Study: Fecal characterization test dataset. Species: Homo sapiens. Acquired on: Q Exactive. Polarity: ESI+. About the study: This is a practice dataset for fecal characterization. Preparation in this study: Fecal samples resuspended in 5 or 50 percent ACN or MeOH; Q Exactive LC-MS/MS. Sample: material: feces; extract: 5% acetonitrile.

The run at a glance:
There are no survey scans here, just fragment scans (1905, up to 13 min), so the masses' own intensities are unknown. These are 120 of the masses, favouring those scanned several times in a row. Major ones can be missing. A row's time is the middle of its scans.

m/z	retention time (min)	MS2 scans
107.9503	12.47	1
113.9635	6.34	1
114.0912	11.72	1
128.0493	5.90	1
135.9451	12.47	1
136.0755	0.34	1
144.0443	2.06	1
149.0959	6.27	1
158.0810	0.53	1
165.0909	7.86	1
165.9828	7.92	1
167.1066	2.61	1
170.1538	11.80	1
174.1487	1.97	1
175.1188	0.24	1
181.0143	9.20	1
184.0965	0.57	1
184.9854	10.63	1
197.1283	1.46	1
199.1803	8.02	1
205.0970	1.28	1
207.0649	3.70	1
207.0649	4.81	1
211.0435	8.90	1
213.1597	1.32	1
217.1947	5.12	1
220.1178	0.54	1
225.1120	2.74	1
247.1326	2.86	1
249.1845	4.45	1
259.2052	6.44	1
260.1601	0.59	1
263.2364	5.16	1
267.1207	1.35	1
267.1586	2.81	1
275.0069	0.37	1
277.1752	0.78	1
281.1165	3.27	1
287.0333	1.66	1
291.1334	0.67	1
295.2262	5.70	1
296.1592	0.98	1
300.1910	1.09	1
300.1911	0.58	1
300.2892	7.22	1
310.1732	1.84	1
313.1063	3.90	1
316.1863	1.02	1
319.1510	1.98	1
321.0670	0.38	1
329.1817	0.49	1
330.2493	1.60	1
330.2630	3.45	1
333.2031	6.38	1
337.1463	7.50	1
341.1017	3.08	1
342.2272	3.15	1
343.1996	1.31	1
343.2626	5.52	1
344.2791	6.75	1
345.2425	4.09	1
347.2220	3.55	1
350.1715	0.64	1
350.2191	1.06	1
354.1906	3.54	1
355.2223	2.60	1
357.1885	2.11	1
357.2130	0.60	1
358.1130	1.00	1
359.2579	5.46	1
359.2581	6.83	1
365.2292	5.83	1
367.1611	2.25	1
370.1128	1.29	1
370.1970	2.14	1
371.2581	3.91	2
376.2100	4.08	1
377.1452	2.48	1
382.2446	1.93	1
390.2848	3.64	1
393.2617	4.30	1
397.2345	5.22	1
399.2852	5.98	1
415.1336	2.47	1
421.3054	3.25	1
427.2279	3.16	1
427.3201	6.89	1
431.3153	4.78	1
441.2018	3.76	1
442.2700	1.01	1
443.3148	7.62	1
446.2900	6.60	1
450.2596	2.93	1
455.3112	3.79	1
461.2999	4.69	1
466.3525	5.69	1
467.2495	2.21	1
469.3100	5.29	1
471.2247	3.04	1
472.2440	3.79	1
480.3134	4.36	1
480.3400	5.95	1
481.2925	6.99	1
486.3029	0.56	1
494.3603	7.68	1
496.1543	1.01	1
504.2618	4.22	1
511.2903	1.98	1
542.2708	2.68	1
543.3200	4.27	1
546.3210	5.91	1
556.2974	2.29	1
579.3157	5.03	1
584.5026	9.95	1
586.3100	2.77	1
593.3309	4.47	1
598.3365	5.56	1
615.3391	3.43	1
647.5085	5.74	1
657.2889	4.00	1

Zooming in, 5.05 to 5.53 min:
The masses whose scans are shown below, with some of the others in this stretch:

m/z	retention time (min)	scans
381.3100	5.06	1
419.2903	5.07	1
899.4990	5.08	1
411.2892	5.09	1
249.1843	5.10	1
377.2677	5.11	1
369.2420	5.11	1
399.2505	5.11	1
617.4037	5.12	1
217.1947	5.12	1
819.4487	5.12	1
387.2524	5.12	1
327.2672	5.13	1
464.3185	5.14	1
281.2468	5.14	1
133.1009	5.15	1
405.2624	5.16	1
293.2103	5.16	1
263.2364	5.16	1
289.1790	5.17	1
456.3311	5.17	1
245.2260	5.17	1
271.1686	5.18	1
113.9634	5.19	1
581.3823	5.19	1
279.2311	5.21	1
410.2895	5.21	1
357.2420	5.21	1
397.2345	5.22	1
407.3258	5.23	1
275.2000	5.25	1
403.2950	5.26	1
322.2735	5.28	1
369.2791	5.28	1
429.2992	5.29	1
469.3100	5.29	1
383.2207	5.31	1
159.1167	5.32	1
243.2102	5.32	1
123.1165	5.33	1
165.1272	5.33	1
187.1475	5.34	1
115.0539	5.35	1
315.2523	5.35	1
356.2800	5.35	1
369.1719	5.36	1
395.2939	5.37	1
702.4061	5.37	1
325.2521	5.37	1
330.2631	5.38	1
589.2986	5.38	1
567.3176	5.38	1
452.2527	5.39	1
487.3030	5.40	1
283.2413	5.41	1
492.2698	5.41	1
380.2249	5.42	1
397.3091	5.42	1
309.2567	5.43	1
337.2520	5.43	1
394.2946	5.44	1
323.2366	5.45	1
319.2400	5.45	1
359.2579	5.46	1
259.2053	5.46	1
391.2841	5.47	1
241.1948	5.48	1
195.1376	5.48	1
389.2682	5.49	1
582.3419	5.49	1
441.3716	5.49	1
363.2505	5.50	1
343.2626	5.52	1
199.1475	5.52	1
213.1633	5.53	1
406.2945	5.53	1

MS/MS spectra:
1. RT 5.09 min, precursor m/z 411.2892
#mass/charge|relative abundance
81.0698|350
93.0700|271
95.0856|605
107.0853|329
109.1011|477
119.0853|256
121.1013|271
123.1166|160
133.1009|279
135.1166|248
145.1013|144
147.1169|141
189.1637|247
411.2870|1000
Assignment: Ion formula C27H39O3+; adduct and structure open. Possibly formed in the source.
Peak assignments: 81.0698 = C6H9+ | 93.0700 = C7H9+ | 95.0856 = C7H11+ | 107.0853 = C8H11+ | 109.1011 = C8H13+ | 119.0853 = C9H11+ | 121.1013 = C9H13+ | 123.1166 = C9H15+ | 133.1009 = C10H13+ | 135.1166 = C10H15+ | 145.1013 = C11H13+ | 147.1169 = C11H15+ | 189.1637 = C14H21+ | 411.2870 = C27H39O3+ precursor

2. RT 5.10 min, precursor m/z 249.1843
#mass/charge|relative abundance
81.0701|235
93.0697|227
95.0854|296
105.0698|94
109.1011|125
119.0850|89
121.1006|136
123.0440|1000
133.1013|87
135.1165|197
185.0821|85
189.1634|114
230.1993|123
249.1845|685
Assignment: Ion formula C16H25O2+; adduct and structure open.
Peak assignments: 81.0701 = C6H9+ | 93.0697 = C7H9+ | 95.0854 = C7H11+ | 105.0698 = C8H9+ | 109.1011 = C8H13+ | 119.0850 = C9H11+ | 121.1006 = C9H13+ | 123.0440 = C7H7O2+ | 133.1013 = C10H13+ | 135.1165 = C10H15+ | 189.1634 = C14H21+ | 249.1845 = C16H25O2+ precursor

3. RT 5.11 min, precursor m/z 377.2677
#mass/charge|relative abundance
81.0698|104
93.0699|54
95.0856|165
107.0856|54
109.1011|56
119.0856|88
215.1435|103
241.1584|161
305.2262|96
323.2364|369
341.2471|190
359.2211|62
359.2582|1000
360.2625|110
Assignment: Ion formula C23H37O4+; adduct and structure open.
Peak assignments: 81.0698 = C6H9+ | 93.0699 = C7H9+ | 95.0856 = C7H11+ | 107.0856 = C8H11+ | 109.1011 = C8H13+ | 119.0856 = C9H11+ | 215.1435 = C15H19O+ | 305.2262 = C23H29+ | 323.2364 = C23H31O+ | 341.2471 = C23H33O2+ | 359.2582 = C23H35O3+

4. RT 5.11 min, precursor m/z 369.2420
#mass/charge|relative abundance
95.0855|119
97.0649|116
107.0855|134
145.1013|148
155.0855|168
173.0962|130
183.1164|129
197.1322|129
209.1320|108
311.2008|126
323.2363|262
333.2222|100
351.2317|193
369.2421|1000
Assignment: Ion formula C24H33O3+; adduct and structure open. Class: Steroids and steroid derivatives.
Peak assignments: 95.0855 = C7H11+ | 97.0649 = C6H9O+ | 107.0855 = C8H11+ | 145.1013 = C11H13+ | 155.0855 = C12H11+ | 173.0962 = C12H13O+ | 183.1164 = C14H15+ | 197.1322 = C15H17+ | 209.1320 = C16H17+ | 311.2008 = C21H27O2+ | 323.2363 = C23H31O+ | 333.2222 = C24H29O+ | 351.2317 = C24H31O2+ | 369.2421 = C24H33O3+ precursor

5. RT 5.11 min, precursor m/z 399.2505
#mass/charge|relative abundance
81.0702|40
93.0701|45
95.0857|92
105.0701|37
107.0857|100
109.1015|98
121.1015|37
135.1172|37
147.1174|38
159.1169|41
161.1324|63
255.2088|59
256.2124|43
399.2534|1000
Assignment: By mass alone: 161.1324 C12H17+, 159.1169 C12H15+, 135.1172 C10H15+, 121.1015 C9H13+, 109.1015 C8H13+, 107.0857 C8H11+, 105.0701 C8H9+, 95.0857 C7H11+, 93.0701 C7H9+, 81.0702 C6H9+. No confident formula. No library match. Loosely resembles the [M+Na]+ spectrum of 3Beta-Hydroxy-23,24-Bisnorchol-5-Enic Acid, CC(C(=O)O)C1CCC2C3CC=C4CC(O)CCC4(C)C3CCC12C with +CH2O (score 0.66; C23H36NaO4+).

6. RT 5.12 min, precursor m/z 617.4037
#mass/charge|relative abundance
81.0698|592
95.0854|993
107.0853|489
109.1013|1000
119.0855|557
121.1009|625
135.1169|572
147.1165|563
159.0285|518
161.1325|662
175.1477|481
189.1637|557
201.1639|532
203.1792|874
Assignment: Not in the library, but it fragments like a known compound (CC(=O)OCC1(C)C(OC(C)=O)CCC2(C)CC3CCC4C(=CC(=O)C5C(C)(C)C(OC(C)=O)CCC45C)CC3(C)CC21) offset by +18.0106 = +H2O. 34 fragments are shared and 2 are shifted. Ion formula C36H57O8+. Most simply water added: a hydrated form, or a less dehydrated ion of the same compound, position undetermined. Treat the relationship as a lead only.
Peak assignments: 81.0698 = C6H9+ | 95.0854 = C7H11+ | 107.0853 = C8H11+ | 109.1013 = C8H13+ | 119.0855 = C9H11+ | 121.1009 = C9H13+ | 135.1169 = C10H15+ | 147.1165 = C11H15+ | 159.0285 = C6H7O5+ | 161.1325 = C12H17+ | 175.1477 = C13H19+ | 189.1637 = C14H21+ | 201.1639 = C15H21+ | 203.1792 = C15H23+

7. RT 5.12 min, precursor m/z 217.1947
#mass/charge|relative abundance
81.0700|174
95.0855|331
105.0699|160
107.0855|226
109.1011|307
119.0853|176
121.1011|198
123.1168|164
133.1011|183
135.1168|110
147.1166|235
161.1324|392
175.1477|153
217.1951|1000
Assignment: Ion formula C16H25+; adduct and structure open.
Peak assignments: 81.0700 = C6H9+ | 95.0855 = C7H11+ | 105.0699 = C8H9+ | 107.0855 = C8H11+ | 109.1011 = C8H13+ | 119.0853 = C9H11+ | 121.1011 = C9H13+ | 123.1168 = C9H15+ | 133.1011 = C10H13+ | 135.1168 = C10H15+ | 147.1166 = C11H15+ | 161.1324 = C12H17+ | 175.1477 = C13H19+ | 217.1951 = C16H25+ precursor

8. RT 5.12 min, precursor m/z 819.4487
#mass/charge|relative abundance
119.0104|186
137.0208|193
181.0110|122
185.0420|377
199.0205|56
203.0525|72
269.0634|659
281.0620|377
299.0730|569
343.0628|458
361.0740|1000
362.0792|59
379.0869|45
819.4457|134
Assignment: C42H68NaO14+; most likely C42H68O14 as [M+Na]+. No structure assigned.
Structure candidates for C42H68O14 [M+Na]+, most likely first: Soyasaponin III, CC1(C)CC(O)C2(C)CCC3(C)C(=CCC4C5(C)CCC(OC6OC(C(=O)O)C(O)C(O)C6OC6OC(CO)C(O)C(O)C6O)C(C)(CO)C5CCC43C)C2C1, p=0.47 | CC1(C)CCC2(CO)C(O)CC3(C)C(=CCC4C5(C)CCC(OC6OC(C(=O)O)C(O)C(O)C6OC6OC(CO)C(O)C(O)C6O)C(C)(C)C5CCC43C)C2C1, p=0.05 | CC1(C)CCC2(C(=O)O)CCC3(C)C(CCC4C5(C)CCCC(C)(OC6OC(C(=O)O)C(O)C(O)C6OC6OC(CO)C(O)C(O)C6O)C5CCC43C)C2(C)C1, p=0.04 | something else, p=0.44
Peak assignments: 119.0104 = C5H4NaO2+ | 137.0208 = C5H6NaO3+ | 181.0110 = C6H6NaO5+ | 185.0420 = C6H10NaO5+ | 199.0205 = C6H8NaO6+ | 203.0525 = C6H12NaO6+ | 269.0634 = C10H14NaO7+ | 299.0730 = C11H16NaO8+ | 343.0628 = C12H16NaO10+ | 361.0740 = C12H18NaO11+ | 379.0869 = C14H19O12+ | 819.4457 = C42H68NaO14+ precursor

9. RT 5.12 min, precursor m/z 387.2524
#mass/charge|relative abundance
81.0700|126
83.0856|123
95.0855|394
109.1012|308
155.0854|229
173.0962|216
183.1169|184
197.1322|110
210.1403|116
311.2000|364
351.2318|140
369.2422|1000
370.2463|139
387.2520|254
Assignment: Ion formula C24H35O4+; adduct and structure open.
Peak assignments: 81.0700 = C6H9+ | 83.0856 = C6H11+ | 95.0855 = C7H11+ | 109.1012 = C8H13+ | 155.0854 = C12H11+ | 173.0962 = C12H13O+ | 183.1169 = C14H15+ | 197.1322 = C15H17+ | 210.1403 = C16H18+• | 311.2000 = C21H27O2+ | 351.2318 = C24H31O2+ | 369.2422 = C24H33O3+ | 387.2520 = C24H35O4+ precursor

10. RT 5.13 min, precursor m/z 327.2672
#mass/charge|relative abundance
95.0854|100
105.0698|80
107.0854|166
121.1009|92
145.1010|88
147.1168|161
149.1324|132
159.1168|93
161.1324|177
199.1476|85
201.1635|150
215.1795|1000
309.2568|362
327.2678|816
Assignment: Ion formula C23H35O+; adduct and structure open. Class: Steroids and steroid derivatives.
Structure candidates for C23H34O [M+H]+, most likely first: C=C1C=CCC23CCC4C(CCC5CC(O)CCC54C)C2CCC13, p=0.07 | C#CC(C)C1CCC2C3CC=C4CC(O)CCC4(C)C3CCC12C, p=0.06 | CC1CC(O)CC2CCC3=C4CCC5CCCCC5C4=CCC3C12, p=0.03 | something else, p=0.84
Peak assignments: 95.0854 = C7H11+ | 105.0698 = C8H9+ | 107.0854 = C8H11+ | 121.1009 = C9H13+ | 145.1010 = C11H13+ | 147.1168 = C11H15+ | 149.1324 = C11H17+ | 159.1168 = C12H15+ | 161.1324 = C12H17+ | 199.1476 = C15H19+ | 201.1635 = C15H21+ | 215.1795 = C16H23+ | 309.2568 = C23H33+ | 327.2678 = C23H35O+ precursor

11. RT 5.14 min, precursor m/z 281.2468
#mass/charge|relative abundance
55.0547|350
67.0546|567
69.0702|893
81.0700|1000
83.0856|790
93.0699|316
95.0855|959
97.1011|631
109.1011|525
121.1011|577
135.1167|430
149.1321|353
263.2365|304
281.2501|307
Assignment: Ion formula C18H33O2+; adduct and structure open. Class: Fatty Acyls.
Peak assignments: 55.0547 = C4H7+ | 67.0546 = C5H7+ | 69.0702 = C5H9+ | 81.0700 = C6H9+ | 83.0856 = C6H11+ | 93.0699 = C7H9+ | 95.0855 = C7H11+ | 97.1011 = C7H13+ | 109.1011 = C8H13+ | 121.1011 = C9H13+ | 135.1167 = C10H15+ | 149.1321 = C11H17+ | 263.2365 = C18H31O+ | 281.2501 = C18H33O2+ precursor

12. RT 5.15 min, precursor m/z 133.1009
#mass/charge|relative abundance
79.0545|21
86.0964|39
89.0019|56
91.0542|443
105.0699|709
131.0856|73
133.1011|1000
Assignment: Ion formula C10H13+; adduct and structure open.
Peak assignments: 91.0542 = C7H7+ | 105.0699 = C8H9+ | 133.1011 = C10H13+ precursor

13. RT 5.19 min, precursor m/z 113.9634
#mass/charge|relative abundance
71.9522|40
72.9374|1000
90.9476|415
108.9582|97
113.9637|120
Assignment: Reads as iron adduct ion (FeC2H4NO+).

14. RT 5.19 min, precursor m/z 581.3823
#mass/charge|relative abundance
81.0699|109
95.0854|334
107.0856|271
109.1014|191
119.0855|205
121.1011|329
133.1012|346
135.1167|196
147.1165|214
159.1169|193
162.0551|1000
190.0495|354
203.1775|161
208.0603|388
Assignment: Tentative composition C36H53O6+. This scan alone may not settle the call.
Peak assignments: 81.0699 = C6H9+ | 95.0854 = C7H11+ | 107.0856 = C8H11+ | 109.1014 = C8H13+ | 119.0855 = C9H11+ | 121.1011 = C9H13+ | 133.1012 = C10H13+ | 135.1167 = C10H15+ | 147.1165 = C11H15+ | 159.1169 = C12H15+

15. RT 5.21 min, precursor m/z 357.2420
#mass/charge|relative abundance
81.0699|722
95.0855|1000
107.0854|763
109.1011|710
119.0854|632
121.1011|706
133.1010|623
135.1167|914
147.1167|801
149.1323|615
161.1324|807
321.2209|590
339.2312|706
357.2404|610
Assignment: Ion formula C23H33O3+; adduct and structure open. This scan alone may not settle the call.
Structure candidates, most likely first: Calcitroate, C=C1C(=CC=C2CCCC3(C)C2CCC3C(C)CC(=O)O)CC(O)CC1O as [M+H-H2O]+, p=0.20 | CC(CC(=O)O)C1CCC2C3C(=O)CC4CC(=O)CCC4(C)C3CCC12C as [M+H-H2O]+, p=0.07 | 16-Dehydropregnenolone acetate, CC(=O)OC1CCC2(C)C(=CCC3C2CCC2(C)C(C(C)=O)=CCC32)C1 as [M+H]+, p=0.05 | CC(CC(=O)O)C1CCC2C3CC(=O)C4CC(=O)CCC4(C)C3CCC12C as [M+H-H2O]+, p=0.04 | CC(=O)OCC(=O)C1CCC2C3CCC4CC(=O)CCC4(C)C3CCC12C as [M+H-H2O]+, p=0.03 | something else, p=0.61
Peak assignments: 81.0699 = C6H9+ | 95.0855 = C7H11+ | 107.0854 = C8H11+ | 109.1011 = C8H13+ | 119.0854 = C9H11+ | 121.1011 = C9H13+ | 133.1010 = C10H13+ | 135.1167 = C10H15+ | 147.1167 = C11H15+ | 149.1323 = C11H17+ | 161.1324 = C12H17+ | 321.2209 = C23H29O+ | 339.2312 = C23H31O2+ | 357.2404 = C23H33O3+ precursor

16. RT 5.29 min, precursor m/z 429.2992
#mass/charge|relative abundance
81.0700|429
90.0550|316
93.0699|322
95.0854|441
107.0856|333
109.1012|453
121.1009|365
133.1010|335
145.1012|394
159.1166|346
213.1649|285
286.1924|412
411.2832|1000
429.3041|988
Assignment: By mass alone: 159.1166 C12H15+, 145.1012 C11H13+, 133.1010 C10H13+, 121.1009 C9H13+, 109.1012 C8H13+, 107.0856 C8H11+, 95.0854 C7H11+, 93.0699 C7H9+, 90.0550 C3H8NO2+, 81.0700 C6H9+. No confident formula. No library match.

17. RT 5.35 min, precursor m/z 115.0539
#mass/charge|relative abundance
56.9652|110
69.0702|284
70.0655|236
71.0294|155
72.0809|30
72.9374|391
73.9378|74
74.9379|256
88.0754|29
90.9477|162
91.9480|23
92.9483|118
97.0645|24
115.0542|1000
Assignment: No confident formula. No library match.

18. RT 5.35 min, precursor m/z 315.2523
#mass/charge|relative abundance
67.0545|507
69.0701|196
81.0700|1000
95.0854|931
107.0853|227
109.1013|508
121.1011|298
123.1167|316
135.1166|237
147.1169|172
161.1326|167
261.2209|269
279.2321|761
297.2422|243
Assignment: C18H35O4+; most likely C18H34O4 as [M+H]+. No structure assigned.
Structure candidates for C18H34O4 [M+H]+, most likely first: 18-hydroxy-(9,10)-epoxy-octadecanoate, O=C(O)CCCCCCCC1OC1CCCCCCCCO, p=0.10 | something else, p=0.90
Peak assignments: 67.0545 = C5H7+ | 69.0701 = C5H9+ | 81.0700 = C6H9+ | 95.0854 = C7H11+ | 107.0853 = C8H11+ | 109.1013 = C8H13+ | 121.1011 = C9H13+ | 123.1167 = C9H15+ | 135.1166 = C10H15+ | 147.1169 = C11H15+ | 161.1326 = C12H17+ | 261.2209 = C18H29O+ | 279.2321 = C18H31O2+ | 297.2422 = C18H33O3+

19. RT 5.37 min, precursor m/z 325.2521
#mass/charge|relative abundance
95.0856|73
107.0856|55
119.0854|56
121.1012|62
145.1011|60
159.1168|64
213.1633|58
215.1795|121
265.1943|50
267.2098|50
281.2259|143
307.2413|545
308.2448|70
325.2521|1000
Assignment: Ion formula C23H33O+; adduct and structure open.
Peak assignments: 95.0856 = C7H11+ | 107.0856 = C8H11+ | 119.0854 = C9H11+ | 121.1012 = C9H13+ | 145.1011 = C11H13+ | 159.1168 = C12H15+ | 213.1633 = C16H21+ | 215.1795 = C16H23+ | 265.1943 = C20H25+ | 267.2098 = C20H27+ | 281.2259 = C21H29+ | 307.2413 = C23H31+ | 325.2521 = C23H33O+ precursor

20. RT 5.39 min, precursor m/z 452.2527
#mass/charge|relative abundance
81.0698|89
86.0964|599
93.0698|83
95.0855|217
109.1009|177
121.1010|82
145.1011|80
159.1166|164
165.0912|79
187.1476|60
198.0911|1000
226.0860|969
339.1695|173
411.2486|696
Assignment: By mass alone: 165.0912 C10H13O2+, 159.1166 C12H15+, 145.1011 C11H13+, 121.1010 C9H13+, 109.1009 C8H13+, 95.0855 C7H11+, 93.0698 C7H9+, 86.0964 C5H12N+, 81.0698 C6H9+. No confident formula. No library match.

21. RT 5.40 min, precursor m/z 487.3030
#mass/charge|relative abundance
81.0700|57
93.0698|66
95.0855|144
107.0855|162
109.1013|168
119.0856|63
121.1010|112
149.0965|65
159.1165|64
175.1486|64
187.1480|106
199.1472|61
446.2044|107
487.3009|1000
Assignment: C27H44NaO6+; most likely C27H44O6 as [M+Na]+. No structure assigned.
Peak assignments: 81.0700 = C6H9+ | 93.0698 = C7H9+ | 95.0855 = C7H11+ | 107.0855 = C8H11+ | 109.1013 = C8H13+ | 119.0856 = C9H11+ | 121.1010 = C9H13+ | 149.0965 = C10H13O+ | 159.1165 = C12H15+ | 175.1486 = C13H19+ | 187.1480 = C14H19+ | 199.1472 = C15H19+ | 487.3009 = C27H44NaO6+ precursor

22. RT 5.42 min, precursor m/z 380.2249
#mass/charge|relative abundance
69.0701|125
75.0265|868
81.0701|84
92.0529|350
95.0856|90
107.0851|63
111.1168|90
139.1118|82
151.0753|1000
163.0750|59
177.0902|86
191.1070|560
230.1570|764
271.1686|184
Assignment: C21H34NO3S+; most likely C21H33NO3S as [M+H]+. No structure assigned. Class: Benzopyrans.
Structure candidates for C21H33NO3S [M+H]+, most likely first: CSCCNC(=O)C(C)CCCC1(C)CCc2cc(O)c(C)c(C)c2O1 (in silico), p=0.21 | something else, p=0.79
Peak assignments: 69.0701 = C5H9+ | 75.0265 = C3H7S+ | 81.0701 = C6H9+ | 92.0529 = C3H10NS+ | 95.0856 = C7H11+ | 107.0851 = C8H11+ | 111.1168 = C8H15+ | 139.1118 = C9H15O+ | 151.0753 = C9H11O2+ | 163.0750 = C10H11O2+ | 177.0902 = C11H13O2+ | 191.1070 = C12H15O2+ | 230.1570 = C12H24NOS+ | 271.1686 = C18H23O2+

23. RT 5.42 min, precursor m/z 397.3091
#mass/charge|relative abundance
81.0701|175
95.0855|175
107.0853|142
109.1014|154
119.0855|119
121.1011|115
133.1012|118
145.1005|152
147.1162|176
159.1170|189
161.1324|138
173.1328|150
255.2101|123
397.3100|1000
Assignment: Ion formula C27H41O2+; adduct and structure open.
Structure candidates, most likely first: 3beta,7alpha-Dihydroxy-5-cholestenoate, CC(CCCC(C)C1CCC2C3C(O)C=C4CC(O)CCC4(C)C3CCC12C)C(=O)O as [M+H-2H2O]+, p=0.22 | CC(CCCC(C)C1CCC2C3C=CC4=CC(O)CCC4(C)C3CCC12C)C(=O)O as [M+H-H2O]+, p=0.04 | 3beta,4beta-dihydroxycholest-5-en-26-oate, CC(CCCC(C)C1CCC2C3CC=C4C(O)C(O)CCC4(C)C3CCC12C)C(=O)O as [M+H-2H2O]+, p=0.04 | something else, p=0.70
Peak assignments: 81.0701 = C6H9+ | 95.0855 = C7H11+ | 107.0853 = C8H11+ | 109.1014 = C8H13+ | 119.0855 = C9H11+ | 121.1011 = C9H13+ | 133.1012 = C10H13+ | 145.1005 = C11H13+ | 147.1162 = C11H15+ | 159.1170 = C12H15+ | 161.1324 = C12H17+ | 173.1328 = C13H17+ | 255.2101 = C19H27+ | 397.3100 = C27H41O2+ precursor

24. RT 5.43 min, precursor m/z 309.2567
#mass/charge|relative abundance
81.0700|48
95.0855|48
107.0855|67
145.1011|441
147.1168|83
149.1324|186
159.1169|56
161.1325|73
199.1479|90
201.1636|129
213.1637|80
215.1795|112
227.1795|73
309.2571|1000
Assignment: Ion formula C23H33+; adduct and structure open. Possibly formed in the source.
Peak assignments: 81.0700 = C6H9+ | 95.0855 = C7H11+ | 107.0855 = C8H11+ | 145.1011 = C11H13+ | 147.1168 = C11H15+ | 149.1324 = C11H17+ | 159.1169 = C12H15+ | 161.1325 = C12H17+ | 199.1479 = C15H19+ | 201.1636 = C15H21+ | 213.1637 = C16H21+ | 215.1795 = C16H23+ | 227.1795 = C17H23+ | 309.2571 = C23H33+ precursor

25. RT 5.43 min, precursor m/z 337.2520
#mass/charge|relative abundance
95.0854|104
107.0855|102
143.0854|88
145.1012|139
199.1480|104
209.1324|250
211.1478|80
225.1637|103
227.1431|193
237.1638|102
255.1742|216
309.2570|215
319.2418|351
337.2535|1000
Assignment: Ion formula C24H33O+; adduct and structure open. Possibly formed in the source.
Peak assignments: 95.0854 = C7H11+ | 107.0855 = C8H11+ | 143.0854 = C11H11+ | 145.1012 = C11H13+ | 199.1480 = C15H19+ | 209.1324 = C16H17+ | 211.1478 = C16H19+ | 225.1637 = C17H21+ | 227.1431 = C16H19O+ | 237.1638 = C18H21+ | 255.1742 = C18H23O+ | 309.2570 = C23H33+ | 319.2418 = C24H31+ | 337.2535 = C24H33O+ precursor

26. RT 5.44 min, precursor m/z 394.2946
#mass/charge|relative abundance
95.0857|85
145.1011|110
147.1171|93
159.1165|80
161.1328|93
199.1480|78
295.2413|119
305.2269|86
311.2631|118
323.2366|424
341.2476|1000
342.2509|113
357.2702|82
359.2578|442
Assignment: Level 3: related to the [M+NH4]+ ion of ChenoDeoxyCholic acid, CC(CCC(=O)O)C1CCC2C3C(O)CC4CC(O)CCC4(C)C3CCC12C, with -CH4 (-16.0313 Da). 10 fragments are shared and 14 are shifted. Ion C23H40NO4+, neutral C23H36O4. Treat the relationship as a lead only.
Peak assignments: 95.0857 = C7H11+ | 145.1011 = C11H13+ | 147.1171 = C11H15+ | 159.1165 = C12H15+ | 161.1328 = C12H17+ | 199.1480 = C15H19+ | 305.2269 = C23H29+ | 323.2366 = C23H31O+ | 341.2476 = C23H33O2+ | 359.2578 = C23H35O3+

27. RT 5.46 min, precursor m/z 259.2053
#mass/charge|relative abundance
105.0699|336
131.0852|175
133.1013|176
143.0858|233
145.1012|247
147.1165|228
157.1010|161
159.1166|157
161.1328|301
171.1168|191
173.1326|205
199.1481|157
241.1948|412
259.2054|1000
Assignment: Ion formula C18H27O+; adduct and structure open. Class: Fatty Acyls.
Peak assignments: 105.0699 = C8H9+ | 131.0852 = C10H11+ | 133.1013 = C10H13+ | 143.0858 = C11H11+ | 145.1012 = C11H13+ | 147.1165 = C11H15+ | 157.1010 = C12H13+ | 159.1166 = C12H15+ | 161.1328 = C12H17+ | 171.1168 = C13H15+ | 173.1326 = C13H17+ | 199.1481 = C15H19+ | 241.1948 = C18H25+ | 259.2054 = C18H27O+ precursor

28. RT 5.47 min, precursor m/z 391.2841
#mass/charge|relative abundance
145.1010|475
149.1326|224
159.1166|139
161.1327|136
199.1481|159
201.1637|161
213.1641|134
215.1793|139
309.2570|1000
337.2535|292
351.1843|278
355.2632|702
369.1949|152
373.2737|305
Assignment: [M+H]+, C24H38O4, C1(C(C)CCC(=O)O)CCC2C3CCC4CC(O)CCC4(C)C3CC(=O)C12C, 12-Ketolithocholic acid [level 2] Regioisomers cannot be ruled out by MS2. (Lipids and lipid-like molecules > Steroids and steroid derivatives).
Peak assignments: 145.1010 = C11H13+ | 149.1326 = C11H17+ | 159.1166 = C12H15+ | 161.1327 = C12H17+ | 199.1481 = C15H19+ | 201.1637 = C15H21+ | 213.1641 = C16H21+ | 215.1793 = C16H23+ | 309.2570 = C23H33+ | 337.2535 = C24H33O+ | 355.2632 = C24H35O2+ | 373.2737 = C24H37O3+

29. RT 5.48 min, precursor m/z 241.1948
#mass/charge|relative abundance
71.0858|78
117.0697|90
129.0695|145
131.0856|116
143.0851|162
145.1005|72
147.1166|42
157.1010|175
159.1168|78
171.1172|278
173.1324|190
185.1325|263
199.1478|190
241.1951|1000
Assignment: Ion formula C18H25+; adduct and structure open.
Peak assignments: 71.0858 = C5H11+ | 117.0697 = C9H9+ | 129.0695 = C10H9+ | 131.0856 = C10H11+ | 143.0851 = C11H11+ | 145.1005 = C11H13+ | 147.1166 = C11H15+ | 157.1010 = C12H13+ | 159.1168 = C12H15+ | 171.1172 = C13H15+ | 173.1324 = C13H17+ | 185.1325 = C14H17+ | 199.1478 = C15H19+ | 241.1951 = C18H25+ precursor

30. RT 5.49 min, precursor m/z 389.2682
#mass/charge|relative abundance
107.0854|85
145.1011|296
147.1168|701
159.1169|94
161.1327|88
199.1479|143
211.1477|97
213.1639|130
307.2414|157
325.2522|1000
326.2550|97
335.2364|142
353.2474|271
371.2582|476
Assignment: Ion formula C24H37O4+; adduct and structure open. Class: Steroids and steroid derivatives.
Peak assignments: 107.0854 = C8H11+ | 145.1011 = C11H13+ | 147.1168 = C11H15+ | 159.1169 = C12H15+ | 161.1327 = C12H17+ | 199.1479 = C15H19+ | 211.1477 = C16H19+ | 213.1639 = C16H21+ | 307.2414 = C23H31+ | 325.2522 = C23H33O+ | 335.2364 = C24H31O+ | 353.2474 = C24H33O2+ | 371.2582 = C24H35O3+

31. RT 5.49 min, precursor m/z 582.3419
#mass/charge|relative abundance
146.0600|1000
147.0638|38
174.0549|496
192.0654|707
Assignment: Ion formula C34H48NO7+; adduct and structure open. Class: Steroids and steroid derivatives.
Peak assignments: 146.0600 = C9H8NO+ | 174.0549 = C10H8NO2+ | 192.0654 = C10H10NO3+

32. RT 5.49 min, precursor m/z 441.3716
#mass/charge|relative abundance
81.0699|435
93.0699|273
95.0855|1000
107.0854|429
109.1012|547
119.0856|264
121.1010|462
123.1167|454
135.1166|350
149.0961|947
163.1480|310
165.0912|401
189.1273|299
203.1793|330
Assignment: Ion formula C30H49O2+; adduct and structure open. Class: Prenol lipids.
Peak assignments: 81.0699 = C6H9+ | 93.0699 = C7H9+ | 95.0855 = C7H11+ | 107.0854 = C8H11+ | 109.1012 = C8H13+ | 119.0856 = C9H11+ | 121.1010 = C9H13+ | 123.1167 = C9H15+ | 135.1166 = C10H15+ | 149.0961 = C10H13O+ | 163.1480 = C12H19+ | 165.0912 = C10H13O2+ | 189.1273 = C13H17O+ | 203.1793 = C15H23+

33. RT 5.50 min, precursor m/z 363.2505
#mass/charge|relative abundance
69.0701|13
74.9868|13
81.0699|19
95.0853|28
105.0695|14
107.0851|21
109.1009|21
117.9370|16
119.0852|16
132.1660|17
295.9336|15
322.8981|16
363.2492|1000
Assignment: Tentative composition C20H36NaO4+.
Peak assignments: 69.0701 = C5H9+ | 81.0699 = C6H9+ | 95.0853 = C7H11+ | 105.0695 = C8H9+ | 107.0851 = C8H11+ | 109.1009 = C8H13+ | 119.0852 = C9H11+ | 363.2492 = C20H36NaO4+ precursor

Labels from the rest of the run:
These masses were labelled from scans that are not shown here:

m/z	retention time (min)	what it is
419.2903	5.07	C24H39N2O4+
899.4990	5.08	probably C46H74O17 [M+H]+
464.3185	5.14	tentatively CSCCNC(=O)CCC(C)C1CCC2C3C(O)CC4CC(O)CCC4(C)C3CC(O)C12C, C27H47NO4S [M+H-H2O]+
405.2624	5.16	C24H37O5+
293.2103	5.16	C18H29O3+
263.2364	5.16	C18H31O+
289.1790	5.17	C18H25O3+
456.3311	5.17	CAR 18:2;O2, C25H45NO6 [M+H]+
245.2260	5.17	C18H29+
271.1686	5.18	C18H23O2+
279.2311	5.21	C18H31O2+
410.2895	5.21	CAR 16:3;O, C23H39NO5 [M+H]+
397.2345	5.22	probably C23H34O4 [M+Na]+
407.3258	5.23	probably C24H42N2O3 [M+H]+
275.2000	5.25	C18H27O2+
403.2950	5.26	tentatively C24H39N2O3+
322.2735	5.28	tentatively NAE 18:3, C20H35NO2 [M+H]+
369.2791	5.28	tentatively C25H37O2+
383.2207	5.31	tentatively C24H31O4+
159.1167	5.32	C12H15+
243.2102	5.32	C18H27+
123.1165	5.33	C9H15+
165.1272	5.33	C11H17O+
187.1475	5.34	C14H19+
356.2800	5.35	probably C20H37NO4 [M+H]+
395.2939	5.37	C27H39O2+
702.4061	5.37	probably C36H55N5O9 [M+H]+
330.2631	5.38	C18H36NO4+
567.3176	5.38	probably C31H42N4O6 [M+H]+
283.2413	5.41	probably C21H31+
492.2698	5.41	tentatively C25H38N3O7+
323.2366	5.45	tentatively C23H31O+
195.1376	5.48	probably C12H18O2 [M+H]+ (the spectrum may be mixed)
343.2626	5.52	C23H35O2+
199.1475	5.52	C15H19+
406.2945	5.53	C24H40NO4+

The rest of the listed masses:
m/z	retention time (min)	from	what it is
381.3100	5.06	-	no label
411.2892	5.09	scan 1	C27H39O3+
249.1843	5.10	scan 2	C16H25O2+
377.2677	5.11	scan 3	C23H37O4+
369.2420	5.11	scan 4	C24H33O3+
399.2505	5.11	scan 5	no label
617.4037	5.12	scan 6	C36H57O8+
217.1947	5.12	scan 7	C16H25+
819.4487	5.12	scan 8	probably C42H68O14 [M+Na]+
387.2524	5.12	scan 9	C24H35O4+
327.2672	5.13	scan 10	C23H35O+
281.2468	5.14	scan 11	C18H33O2+
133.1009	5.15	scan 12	C10H13+
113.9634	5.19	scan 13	probably an iron adduct ion
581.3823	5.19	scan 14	tentatively C36H53O6+
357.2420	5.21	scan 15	probably C23H33O3+
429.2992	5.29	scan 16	no label
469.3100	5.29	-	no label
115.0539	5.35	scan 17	no label
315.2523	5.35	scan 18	probably C18H34O4 [M+H]+
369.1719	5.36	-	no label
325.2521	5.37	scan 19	C23H33O+
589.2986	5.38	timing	probably [M+Na]+ of the molecule that gives 567.3176 (C31H42N4O6)
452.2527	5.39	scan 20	no label
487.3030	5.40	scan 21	probably C27H44O6 [M+Na]+
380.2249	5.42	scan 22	probably C21H33NO3S [M+H]+
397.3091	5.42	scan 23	C27H41O2+
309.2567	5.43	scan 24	probably C23H33+
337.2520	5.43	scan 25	C24H33O+
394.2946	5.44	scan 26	probably C23H36O4 [M+NH4]+
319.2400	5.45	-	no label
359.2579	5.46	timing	probably [M+H-H2O]+ of the molecule that gives 394.2946 (C23H36O4)
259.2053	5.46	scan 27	C18H27O+
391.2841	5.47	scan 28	putatively 12-Ketolithocholic acid, C24H38O4 [M+H]+
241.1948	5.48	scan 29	C18H25+
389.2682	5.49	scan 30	C24H37O4+
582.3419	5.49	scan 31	C34H48NO7+
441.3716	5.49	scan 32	C30H49O2+
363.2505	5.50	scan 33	tentatively C20H36NaO4+
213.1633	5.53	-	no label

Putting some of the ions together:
- At 5.38 min, 2 masses probably come from one molecule, C31H42N4O6: 567.3176 [M+H]+ and 589.2986 [M+Na]+.
- At 5.44 min, 2 masses probably come from one molecule, C23H36O4: 394.2946 [M+NH4]+ and 359.2579 [M+H-H2O]+.